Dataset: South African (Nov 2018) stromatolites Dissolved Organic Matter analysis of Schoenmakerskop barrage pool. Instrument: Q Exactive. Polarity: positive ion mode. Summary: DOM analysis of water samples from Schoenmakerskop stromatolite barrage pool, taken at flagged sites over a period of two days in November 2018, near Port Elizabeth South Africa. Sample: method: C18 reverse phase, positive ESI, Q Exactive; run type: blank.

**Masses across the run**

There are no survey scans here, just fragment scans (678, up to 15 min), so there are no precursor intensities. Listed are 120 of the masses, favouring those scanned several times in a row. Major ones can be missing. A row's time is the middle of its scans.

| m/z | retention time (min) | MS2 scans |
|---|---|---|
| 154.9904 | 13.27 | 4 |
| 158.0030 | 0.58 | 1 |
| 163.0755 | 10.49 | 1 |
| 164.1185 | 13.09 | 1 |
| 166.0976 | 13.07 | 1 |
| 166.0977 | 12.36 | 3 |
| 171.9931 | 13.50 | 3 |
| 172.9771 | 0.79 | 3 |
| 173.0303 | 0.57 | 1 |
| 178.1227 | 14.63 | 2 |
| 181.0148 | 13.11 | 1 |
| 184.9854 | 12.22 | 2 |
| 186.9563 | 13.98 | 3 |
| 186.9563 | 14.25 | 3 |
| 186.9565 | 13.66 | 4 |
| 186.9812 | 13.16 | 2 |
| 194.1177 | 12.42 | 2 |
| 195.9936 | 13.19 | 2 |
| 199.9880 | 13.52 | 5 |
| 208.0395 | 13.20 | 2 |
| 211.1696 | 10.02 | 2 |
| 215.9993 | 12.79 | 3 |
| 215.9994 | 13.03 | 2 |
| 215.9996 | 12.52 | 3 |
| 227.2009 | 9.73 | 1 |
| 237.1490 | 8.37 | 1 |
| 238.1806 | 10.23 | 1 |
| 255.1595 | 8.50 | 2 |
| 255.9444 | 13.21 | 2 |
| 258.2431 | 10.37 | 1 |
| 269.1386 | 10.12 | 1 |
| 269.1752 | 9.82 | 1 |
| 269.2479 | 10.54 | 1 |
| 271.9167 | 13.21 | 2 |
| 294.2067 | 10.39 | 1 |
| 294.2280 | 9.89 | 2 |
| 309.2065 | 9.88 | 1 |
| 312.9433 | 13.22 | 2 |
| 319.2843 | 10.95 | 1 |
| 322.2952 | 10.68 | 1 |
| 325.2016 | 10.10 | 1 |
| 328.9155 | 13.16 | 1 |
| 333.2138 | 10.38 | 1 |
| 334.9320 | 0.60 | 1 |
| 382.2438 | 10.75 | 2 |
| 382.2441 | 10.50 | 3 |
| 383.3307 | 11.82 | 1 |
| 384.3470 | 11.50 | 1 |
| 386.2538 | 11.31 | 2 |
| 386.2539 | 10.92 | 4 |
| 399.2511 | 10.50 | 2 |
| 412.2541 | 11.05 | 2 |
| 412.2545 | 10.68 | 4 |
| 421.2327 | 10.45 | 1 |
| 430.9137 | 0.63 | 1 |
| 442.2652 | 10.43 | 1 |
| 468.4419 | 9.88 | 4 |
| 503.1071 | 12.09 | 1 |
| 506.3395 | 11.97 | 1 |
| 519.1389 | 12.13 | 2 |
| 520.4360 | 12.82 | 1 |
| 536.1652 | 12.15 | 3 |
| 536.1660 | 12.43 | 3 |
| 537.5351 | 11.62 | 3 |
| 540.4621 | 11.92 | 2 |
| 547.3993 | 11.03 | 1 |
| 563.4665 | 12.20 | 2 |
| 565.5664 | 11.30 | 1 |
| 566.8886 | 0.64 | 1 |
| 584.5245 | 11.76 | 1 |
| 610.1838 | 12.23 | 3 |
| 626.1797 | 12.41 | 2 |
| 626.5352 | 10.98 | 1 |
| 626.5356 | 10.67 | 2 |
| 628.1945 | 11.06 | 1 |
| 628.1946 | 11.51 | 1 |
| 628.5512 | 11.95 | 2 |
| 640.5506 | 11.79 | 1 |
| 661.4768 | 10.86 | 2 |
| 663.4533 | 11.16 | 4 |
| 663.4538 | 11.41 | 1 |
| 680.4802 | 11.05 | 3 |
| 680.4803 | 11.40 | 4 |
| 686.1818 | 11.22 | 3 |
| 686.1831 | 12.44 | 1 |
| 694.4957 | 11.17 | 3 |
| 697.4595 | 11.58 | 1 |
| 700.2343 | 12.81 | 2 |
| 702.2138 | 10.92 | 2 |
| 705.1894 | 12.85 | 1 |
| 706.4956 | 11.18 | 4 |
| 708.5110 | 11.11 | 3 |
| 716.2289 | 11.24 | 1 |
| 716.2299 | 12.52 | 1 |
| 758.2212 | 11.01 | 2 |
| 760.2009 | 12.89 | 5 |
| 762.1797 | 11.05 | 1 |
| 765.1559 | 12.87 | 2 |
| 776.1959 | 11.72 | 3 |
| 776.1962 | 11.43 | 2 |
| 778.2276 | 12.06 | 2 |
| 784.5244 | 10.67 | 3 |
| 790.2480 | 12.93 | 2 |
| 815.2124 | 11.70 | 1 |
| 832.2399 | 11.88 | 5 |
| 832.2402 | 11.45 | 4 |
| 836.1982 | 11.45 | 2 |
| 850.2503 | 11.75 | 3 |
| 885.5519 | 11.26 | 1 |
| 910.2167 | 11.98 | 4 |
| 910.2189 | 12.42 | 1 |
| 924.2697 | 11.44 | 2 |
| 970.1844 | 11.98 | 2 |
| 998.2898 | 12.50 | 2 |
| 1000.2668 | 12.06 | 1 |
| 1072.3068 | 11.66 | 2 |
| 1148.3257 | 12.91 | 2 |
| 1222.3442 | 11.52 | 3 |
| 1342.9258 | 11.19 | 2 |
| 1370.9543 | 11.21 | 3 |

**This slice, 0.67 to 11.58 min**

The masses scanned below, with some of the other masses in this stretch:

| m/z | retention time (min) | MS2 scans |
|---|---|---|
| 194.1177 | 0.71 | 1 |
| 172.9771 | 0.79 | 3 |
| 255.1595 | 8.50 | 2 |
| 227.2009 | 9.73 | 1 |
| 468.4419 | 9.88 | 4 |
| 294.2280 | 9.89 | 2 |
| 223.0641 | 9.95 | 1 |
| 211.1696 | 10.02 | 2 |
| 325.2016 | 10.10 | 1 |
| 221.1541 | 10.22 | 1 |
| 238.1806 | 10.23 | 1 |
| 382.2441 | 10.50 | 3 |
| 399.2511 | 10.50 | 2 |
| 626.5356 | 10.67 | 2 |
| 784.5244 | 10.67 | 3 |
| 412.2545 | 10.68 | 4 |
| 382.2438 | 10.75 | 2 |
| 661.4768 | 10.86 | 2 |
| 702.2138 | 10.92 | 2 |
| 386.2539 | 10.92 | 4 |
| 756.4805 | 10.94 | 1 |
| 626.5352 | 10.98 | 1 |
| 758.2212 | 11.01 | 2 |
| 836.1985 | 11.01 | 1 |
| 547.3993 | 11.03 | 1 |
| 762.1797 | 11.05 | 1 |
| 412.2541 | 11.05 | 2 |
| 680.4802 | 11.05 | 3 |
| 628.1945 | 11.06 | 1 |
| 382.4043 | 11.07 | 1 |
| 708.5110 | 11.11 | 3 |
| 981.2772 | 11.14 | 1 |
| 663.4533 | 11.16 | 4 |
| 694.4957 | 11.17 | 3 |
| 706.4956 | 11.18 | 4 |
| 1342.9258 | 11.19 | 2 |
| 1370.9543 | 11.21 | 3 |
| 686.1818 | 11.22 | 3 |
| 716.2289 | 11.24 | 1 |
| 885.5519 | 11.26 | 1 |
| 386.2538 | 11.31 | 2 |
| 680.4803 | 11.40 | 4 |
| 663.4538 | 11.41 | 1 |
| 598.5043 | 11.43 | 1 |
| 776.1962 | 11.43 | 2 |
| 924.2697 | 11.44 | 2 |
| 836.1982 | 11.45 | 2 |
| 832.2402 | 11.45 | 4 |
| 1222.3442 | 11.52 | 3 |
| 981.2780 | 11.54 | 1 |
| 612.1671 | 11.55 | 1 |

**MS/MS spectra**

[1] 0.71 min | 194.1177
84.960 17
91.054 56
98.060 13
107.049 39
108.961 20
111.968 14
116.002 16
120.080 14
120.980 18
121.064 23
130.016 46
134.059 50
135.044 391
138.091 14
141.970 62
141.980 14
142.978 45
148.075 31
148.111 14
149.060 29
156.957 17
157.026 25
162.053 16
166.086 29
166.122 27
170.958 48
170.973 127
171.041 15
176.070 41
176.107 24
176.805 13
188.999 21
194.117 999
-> Likely formula C11H15NO2 ([M+H]+, ion C11H16NO2+).
Peak assignments: 91.054: C7H7+ (C4H9NO2 lost); 107.049: C7H7O+ (C4H9NO lost); 121.064: C8H9O+ (C3H7NO lost); 134.059: C8H8NO+ (C3H8O lost); 135.044: C8H7O2+ (C3H9N lost); 148.075: C9H10NO+ (C2H6O lost); 149.060: C9H9O2+ (C2H7N lost); 166.086: C9H12NO2+ (C2H4 lost); 166.122: C10H16NO+ (CO lost); 176.107: C11H14NO+ (H2O lost); 194.117: C11H16NO2+ precursor

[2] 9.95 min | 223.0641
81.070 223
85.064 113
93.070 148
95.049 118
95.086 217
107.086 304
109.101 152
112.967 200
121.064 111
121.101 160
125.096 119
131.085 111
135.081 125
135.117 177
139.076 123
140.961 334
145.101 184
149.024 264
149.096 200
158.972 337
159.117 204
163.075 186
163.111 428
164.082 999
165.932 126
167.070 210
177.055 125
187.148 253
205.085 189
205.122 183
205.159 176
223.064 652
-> Low-mass fragments fit 149.096 C10H13O+, 135.081 C9H11O+, 131.085 C10H11+, 125.096 C8H13O+, 107.086 C8H11+, 95.086 C7H11+, 93.070 C7H9+, 81.070 C6H9+.

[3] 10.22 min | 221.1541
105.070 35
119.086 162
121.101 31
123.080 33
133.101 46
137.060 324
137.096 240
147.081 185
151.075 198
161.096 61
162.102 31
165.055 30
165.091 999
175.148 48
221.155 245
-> [M+H]+ of C14H20O2; best candidate, uncertain: 2,6-Di-tert-butyl-1,4-benzoquinone, CC(C)(C)C1=CC(=O)C=C(C(C)(C)C)C1=O.
Peak assignments: 119.086: C9H11+ (C5H10O2 lost); 133.101: C10H13+ (C4H8O2 lost); 137.060: C8H9O2+ (C6H12 lost); 137.096: C9H13O+ (C5H8O lost); 147.081: C10H11O+ (C4H10O lost); 151.075: C9H11O2+ (C5H10 lost); 161.096: C11H13O+ (C3H8O lost); 165.091: C10H13O2+ (C4H8 lost); 175.148: C13H19+ (CH2O2 lost); 221.155: C14H21O2+ precursor
Ranked candidates for C14H20O2 [M+H]+: 2,6-Di-tert-butyl-1,4-benzoquinone, CC(C)(C)C1=CC(=O)C=C(C(C)(C)C)C1=O, p=0.63; CC(C)(C)C1=CC(=O)C(C(C)(C)C)=CC1=O, p=0.07; 2,2,5,7,8-Pentamethyl-6-chromanol, Cc1c(C)c2c(c(C)c1O)CCC(C)(C)O2, p=0.06; 2,6-di(butan-2-yl)cyclohexa-2,5-diene-1,4-dione, CCC(C)C1=CC(=O)C=C(C(C)CC)C1=O, p=0.04; not listed, p=0.20

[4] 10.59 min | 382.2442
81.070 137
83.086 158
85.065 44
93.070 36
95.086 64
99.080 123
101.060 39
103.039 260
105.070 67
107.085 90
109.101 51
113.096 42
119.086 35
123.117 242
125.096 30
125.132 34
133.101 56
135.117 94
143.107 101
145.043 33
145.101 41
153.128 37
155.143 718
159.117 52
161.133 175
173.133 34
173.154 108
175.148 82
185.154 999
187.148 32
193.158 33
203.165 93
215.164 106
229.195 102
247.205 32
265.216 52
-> Likely formula C17H32O8 ([M+NH4]+, ion C17H36NO8+).
Peak assignments: 81.070: C6H9+; 83.086: C6H11+; 85.065: C5H9O+; 95.086: C7H11+; 99.080: C6H11O+; 103.039: C4H7O3+; 105.070: C8H9+; 107.085: C8H11+; 109.101: C8H13+; 113.096: C7H13O+; 123.117: C9H15+; 133.101: C10H13+; 135.117: C10H15+; 143.107: C8H15O2+; 145.101: C11H13+; 155.143: C10H19O+; 159.117: C12H15+; 161.133: C12H17+; 173.154: C10H21O2+; 175.148: C13H19+; 185.154: C11H21O2+ (C6H15NO6 lost); 203.165: C11H23O3+ (C6H13NO5 lost); 215.164: C12H23O3+ (C5H13NO5 lost)

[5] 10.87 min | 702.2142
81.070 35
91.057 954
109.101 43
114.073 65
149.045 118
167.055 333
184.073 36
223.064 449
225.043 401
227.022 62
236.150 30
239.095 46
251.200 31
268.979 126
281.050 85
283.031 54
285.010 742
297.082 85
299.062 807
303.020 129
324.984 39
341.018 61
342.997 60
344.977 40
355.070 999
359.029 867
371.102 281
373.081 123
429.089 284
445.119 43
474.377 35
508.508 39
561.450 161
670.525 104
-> Reads as siloxane background ion.

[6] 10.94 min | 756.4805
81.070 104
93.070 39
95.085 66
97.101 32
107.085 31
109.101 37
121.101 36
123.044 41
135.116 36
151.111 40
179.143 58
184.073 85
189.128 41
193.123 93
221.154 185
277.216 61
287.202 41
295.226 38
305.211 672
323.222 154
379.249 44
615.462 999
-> Best ion formula, uncertain: C40H71NO10P+.
Peak assignments: 81.070: C6H9+; 95.085: C7H11+; 123.044: C7H7O2+; 179.143: C12H19O+; 184.073: C5H15NO4P+; 189.128: C13H17O+; 193.123: C12H17O2+; 221.154: C14H21O2+; 277.216: C18H29O2+; 287.202: C19H27O2+; 305.211: C19H29O3+; 323.222: C19H31O4+; 379.249: C22H35O5+; 615.462: C38H63O6+ (C2H8NO4P lost)

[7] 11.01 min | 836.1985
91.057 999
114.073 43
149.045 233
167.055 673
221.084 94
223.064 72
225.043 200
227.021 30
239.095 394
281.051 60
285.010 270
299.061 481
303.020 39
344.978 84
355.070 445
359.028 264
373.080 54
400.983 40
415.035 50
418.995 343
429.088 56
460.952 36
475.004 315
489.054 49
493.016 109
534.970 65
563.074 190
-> Reads as siloxane background ion.

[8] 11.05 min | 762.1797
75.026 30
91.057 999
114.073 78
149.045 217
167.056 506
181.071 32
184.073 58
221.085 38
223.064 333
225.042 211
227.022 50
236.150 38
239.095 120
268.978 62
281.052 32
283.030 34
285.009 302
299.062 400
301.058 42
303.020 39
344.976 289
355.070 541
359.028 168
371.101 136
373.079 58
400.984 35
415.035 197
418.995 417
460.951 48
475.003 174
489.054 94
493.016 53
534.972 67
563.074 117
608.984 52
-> Reads as siloxane background ion.

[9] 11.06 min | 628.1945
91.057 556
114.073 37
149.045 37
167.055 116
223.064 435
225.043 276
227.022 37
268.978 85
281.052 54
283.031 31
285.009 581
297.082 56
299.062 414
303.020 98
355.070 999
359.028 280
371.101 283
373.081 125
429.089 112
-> Reads as siloxane background ion.

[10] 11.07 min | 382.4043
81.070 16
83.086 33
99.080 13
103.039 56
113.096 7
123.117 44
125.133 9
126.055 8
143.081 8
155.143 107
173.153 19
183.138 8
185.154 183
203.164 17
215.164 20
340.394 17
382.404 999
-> Best ion formula, uncertain: C25H52NO+.

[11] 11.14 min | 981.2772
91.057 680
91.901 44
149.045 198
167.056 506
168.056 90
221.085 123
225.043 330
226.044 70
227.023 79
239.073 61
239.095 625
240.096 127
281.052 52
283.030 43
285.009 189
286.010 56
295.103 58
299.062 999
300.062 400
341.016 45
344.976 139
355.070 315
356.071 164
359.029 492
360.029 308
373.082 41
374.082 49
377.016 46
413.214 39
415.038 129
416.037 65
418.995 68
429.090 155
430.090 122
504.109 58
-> Reads as siloxane background ion.

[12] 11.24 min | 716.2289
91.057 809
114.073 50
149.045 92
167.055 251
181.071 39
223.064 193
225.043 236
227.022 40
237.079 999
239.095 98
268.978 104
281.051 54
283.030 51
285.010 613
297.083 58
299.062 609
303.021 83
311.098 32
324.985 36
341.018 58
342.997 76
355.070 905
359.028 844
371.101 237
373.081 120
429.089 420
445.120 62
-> Reads as siloxane background ion.

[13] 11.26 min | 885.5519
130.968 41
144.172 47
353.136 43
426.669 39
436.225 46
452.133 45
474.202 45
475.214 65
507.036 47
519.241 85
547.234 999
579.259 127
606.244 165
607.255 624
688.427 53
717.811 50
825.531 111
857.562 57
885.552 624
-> Tentatively Pheophytin-b, C=Cc1c(C)c2cc3nc(c4c5[nH]c(cc6nc(cc1[nH]2)C(C=O)=C6CC)c(C)c5C(=O)C4C(=O)OC)C(CCC(=O)OCC=C(C)CCCC(C)CCCC(C)CCCC(C)C)C3C or a related isomer (C55H72N4O6, [M+H]+). Likely class: Tetrapyrroles and derivatives.
Peak assignments: 474.202: C27H28N3O5+; 547.234: C33H31N4O4+; 579.259: C34H35N4O5+; 606.244: C35H34N4O6+•; 607.255: C35H35N4O6+; 825.531: C53H69N4O4+ (C2H4O2 lost); 885.552: C55H73N4O6+ precursor

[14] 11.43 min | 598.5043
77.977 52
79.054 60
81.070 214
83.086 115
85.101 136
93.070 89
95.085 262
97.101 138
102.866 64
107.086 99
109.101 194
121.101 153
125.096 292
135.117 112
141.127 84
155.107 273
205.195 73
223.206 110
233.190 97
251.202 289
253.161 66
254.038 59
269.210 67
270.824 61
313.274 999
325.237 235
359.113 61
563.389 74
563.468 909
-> Best ion formula, uncertain: C35H68NO6+.
Peak assignments: 79.054: C6H7+; 81.070: C6H9+; 83.086: C6H11+; 85.101: C6H13+; 93.070: C7H9+; 95.085: C7H11+; 97.101: C7H13+; 107.086: C8H11+; 109.101: C8H13+; 121.101: C9H13+; 125.096: C8H13O+; 135.117: C10H15+; 141.127: C9H17O+; 155.107: C9H15O2+; 205.195: C15H25+; 223.206: C15H27O+; 233.190: C16H25O+; 313.274: C19H37O3+; 325.237: C19H33O4+; 563.468: C35H63O5+ (H2O + NH3 lost)

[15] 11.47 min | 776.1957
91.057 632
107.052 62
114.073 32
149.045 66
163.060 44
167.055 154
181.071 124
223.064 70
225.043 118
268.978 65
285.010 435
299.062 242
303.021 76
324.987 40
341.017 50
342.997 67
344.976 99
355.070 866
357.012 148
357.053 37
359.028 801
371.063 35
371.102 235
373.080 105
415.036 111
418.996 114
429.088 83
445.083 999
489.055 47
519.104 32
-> Reads as siloxane background ion.

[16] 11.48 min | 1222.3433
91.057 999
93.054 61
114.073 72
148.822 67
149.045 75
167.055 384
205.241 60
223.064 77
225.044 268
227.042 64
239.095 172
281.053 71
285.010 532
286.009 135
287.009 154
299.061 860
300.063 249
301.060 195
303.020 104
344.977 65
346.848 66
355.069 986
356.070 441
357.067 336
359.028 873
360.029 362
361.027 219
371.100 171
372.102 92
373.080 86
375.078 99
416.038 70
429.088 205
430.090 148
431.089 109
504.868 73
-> Reads as siloxane background ion.

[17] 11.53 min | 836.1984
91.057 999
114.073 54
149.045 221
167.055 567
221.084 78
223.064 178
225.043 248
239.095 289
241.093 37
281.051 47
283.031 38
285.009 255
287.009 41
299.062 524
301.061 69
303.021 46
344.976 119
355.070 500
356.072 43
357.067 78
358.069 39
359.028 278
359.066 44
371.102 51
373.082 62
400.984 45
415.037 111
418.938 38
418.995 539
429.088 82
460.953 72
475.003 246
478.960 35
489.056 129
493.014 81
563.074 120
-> Reads as siloxane background ion.

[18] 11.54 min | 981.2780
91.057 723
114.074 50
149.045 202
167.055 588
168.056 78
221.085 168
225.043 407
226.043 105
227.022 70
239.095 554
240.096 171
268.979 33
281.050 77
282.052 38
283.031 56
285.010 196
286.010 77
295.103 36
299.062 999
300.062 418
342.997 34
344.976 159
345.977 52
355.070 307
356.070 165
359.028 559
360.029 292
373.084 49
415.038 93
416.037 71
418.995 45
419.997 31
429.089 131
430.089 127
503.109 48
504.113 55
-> Reads as siloxane background ion.

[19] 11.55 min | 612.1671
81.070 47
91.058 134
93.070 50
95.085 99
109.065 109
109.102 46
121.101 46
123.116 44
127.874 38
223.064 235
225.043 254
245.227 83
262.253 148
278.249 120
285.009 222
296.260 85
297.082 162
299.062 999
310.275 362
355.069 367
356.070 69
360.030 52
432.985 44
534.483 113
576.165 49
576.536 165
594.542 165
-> Low-mass fragments fit 109.065 C7H9O+, 95.085 C7H11+.

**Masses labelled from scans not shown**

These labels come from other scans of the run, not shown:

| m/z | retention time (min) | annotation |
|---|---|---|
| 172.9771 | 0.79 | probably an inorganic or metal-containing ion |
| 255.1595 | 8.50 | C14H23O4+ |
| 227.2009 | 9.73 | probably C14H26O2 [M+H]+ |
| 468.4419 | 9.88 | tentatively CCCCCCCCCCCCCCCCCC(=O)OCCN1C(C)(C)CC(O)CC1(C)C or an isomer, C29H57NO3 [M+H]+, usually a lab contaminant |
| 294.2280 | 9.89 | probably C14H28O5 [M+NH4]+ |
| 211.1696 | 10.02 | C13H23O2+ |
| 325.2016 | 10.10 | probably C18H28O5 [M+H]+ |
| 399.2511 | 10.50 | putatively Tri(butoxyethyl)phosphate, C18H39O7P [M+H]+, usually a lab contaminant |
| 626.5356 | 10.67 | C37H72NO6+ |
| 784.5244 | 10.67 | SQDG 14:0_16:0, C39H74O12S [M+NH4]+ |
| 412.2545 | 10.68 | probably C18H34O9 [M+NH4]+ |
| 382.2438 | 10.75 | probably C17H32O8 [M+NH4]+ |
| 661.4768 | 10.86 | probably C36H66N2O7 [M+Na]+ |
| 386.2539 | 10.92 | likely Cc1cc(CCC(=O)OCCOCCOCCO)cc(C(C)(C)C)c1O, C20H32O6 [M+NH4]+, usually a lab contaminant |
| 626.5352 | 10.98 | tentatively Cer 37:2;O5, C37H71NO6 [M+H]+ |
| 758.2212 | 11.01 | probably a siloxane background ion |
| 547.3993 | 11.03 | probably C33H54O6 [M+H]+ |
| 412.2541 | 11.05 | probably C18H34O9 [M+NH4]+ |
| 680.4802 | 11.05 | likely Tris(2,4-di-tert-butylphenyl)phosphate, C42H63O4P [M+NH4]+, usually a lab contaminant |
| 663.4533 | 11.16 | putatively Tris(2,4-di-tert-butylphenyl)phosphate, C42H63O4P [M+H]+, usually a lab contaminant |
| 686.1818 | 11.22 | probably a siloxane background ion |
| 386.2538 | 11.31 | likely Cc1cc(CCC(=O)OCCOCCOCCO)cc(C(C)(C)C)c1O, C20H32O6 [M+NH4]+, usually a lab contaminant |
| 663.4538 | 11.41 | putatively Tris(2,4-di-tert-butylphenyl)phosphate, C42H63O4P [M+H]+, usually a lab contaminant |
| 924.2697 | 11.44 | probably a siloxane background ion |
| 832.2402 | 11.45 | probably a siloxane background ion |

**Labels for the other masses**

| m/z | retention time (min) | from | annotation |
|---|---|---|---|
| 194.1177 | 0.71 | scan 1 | probably C11H15NO2 [M+H]+ |
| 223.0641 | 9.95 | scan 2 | unknown |
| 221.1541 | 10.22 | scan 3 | tentatively 2,6-Di-tert-butyl-1,4-benzoquinone, C14H20O2 [M+H]+, usually a lab contaminant |
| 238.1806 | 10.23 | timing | probably [M+NH4]+ of the molecule that gives 221.1541 (tentatively 2,6-Di-tert-butyl-1,4-benzoquinone), usually a lab contaminant |
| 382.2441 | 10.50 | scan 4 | probably C17H32O8 [M+NH4]+ |
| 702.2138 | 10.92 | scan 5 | probably a siloxane background ion |
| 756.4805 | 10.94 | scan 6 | tentatively C40H71NO10P+ |
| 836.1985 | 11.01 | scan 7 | probably a siloxane background ion |
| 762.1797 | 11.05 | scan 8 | probably a siloxane background ion |
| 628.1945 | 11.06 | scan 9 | probably a siloxane background ion |
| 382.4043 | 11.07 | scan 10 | tentatively C25H52NO+ |
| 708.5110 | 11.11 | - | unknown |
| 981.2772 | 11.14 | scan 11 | probably a siloxane background ion |
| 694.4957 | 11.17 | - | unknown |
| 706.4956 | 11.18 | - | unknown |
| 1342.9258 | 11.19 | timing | probably [2M+NH4]+ of the molecule that gives 663.4533 (putatively Tris(2,4-di-tert-butylphenyl)phosphate), usually a lab contaminant |
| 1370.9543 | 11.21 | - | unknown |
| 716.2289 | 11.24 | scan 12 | probably a siloxane background ion |
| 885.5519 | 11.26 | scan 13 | tentatively Pheophytin-b or an isomer, C55H72N4O6 [M+H]+ |
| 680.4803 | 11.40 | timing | probably [M+NH4]+ of the molecule that gives 663.4538 (putatively Tris(2,4-di-tert-butylphenyl)phosphate), usually a lab contaminant |
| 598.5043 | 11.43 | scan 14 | tentatively C35H68NO6+ |
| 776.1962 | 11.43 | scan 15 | probably a siloxane background ion |
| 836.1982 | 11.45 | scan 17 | probably a siloxane background ion |
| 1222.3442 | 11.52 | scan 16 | probably a siloxane background ion |
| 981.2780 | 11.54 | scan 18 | probably a siloxane background ion |
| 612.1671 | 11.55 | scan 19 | unknown |

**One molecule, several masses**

- At 10.22 min, 2 masses probably come from one molecule, tentatively 2,6-Di-tert-butyl-1,4-benzoquinone (C14H20O2), usually a lab contaminant: 221.1541 [M+H]+ and 238.1806 [M+NH4]+.
- At 11.16 min, 2 masses probably come from one molecule, putatively Tris(2,4-di-tert-butylphenyl)phosphate (C42H63O4P), usually a lab contaminant: 663.4533 [M+H]+ and 1342.9258 [2M+NH4]+.
- At 11.41 min, 2 masses probably come from one molecule, putatively Tris(2,4-di-tert-butylphenyl)phosphate (C42H63O4P), usually a lab contaminant: 663.4538 [M+H]+ and 680.4803 [M+NH4]+.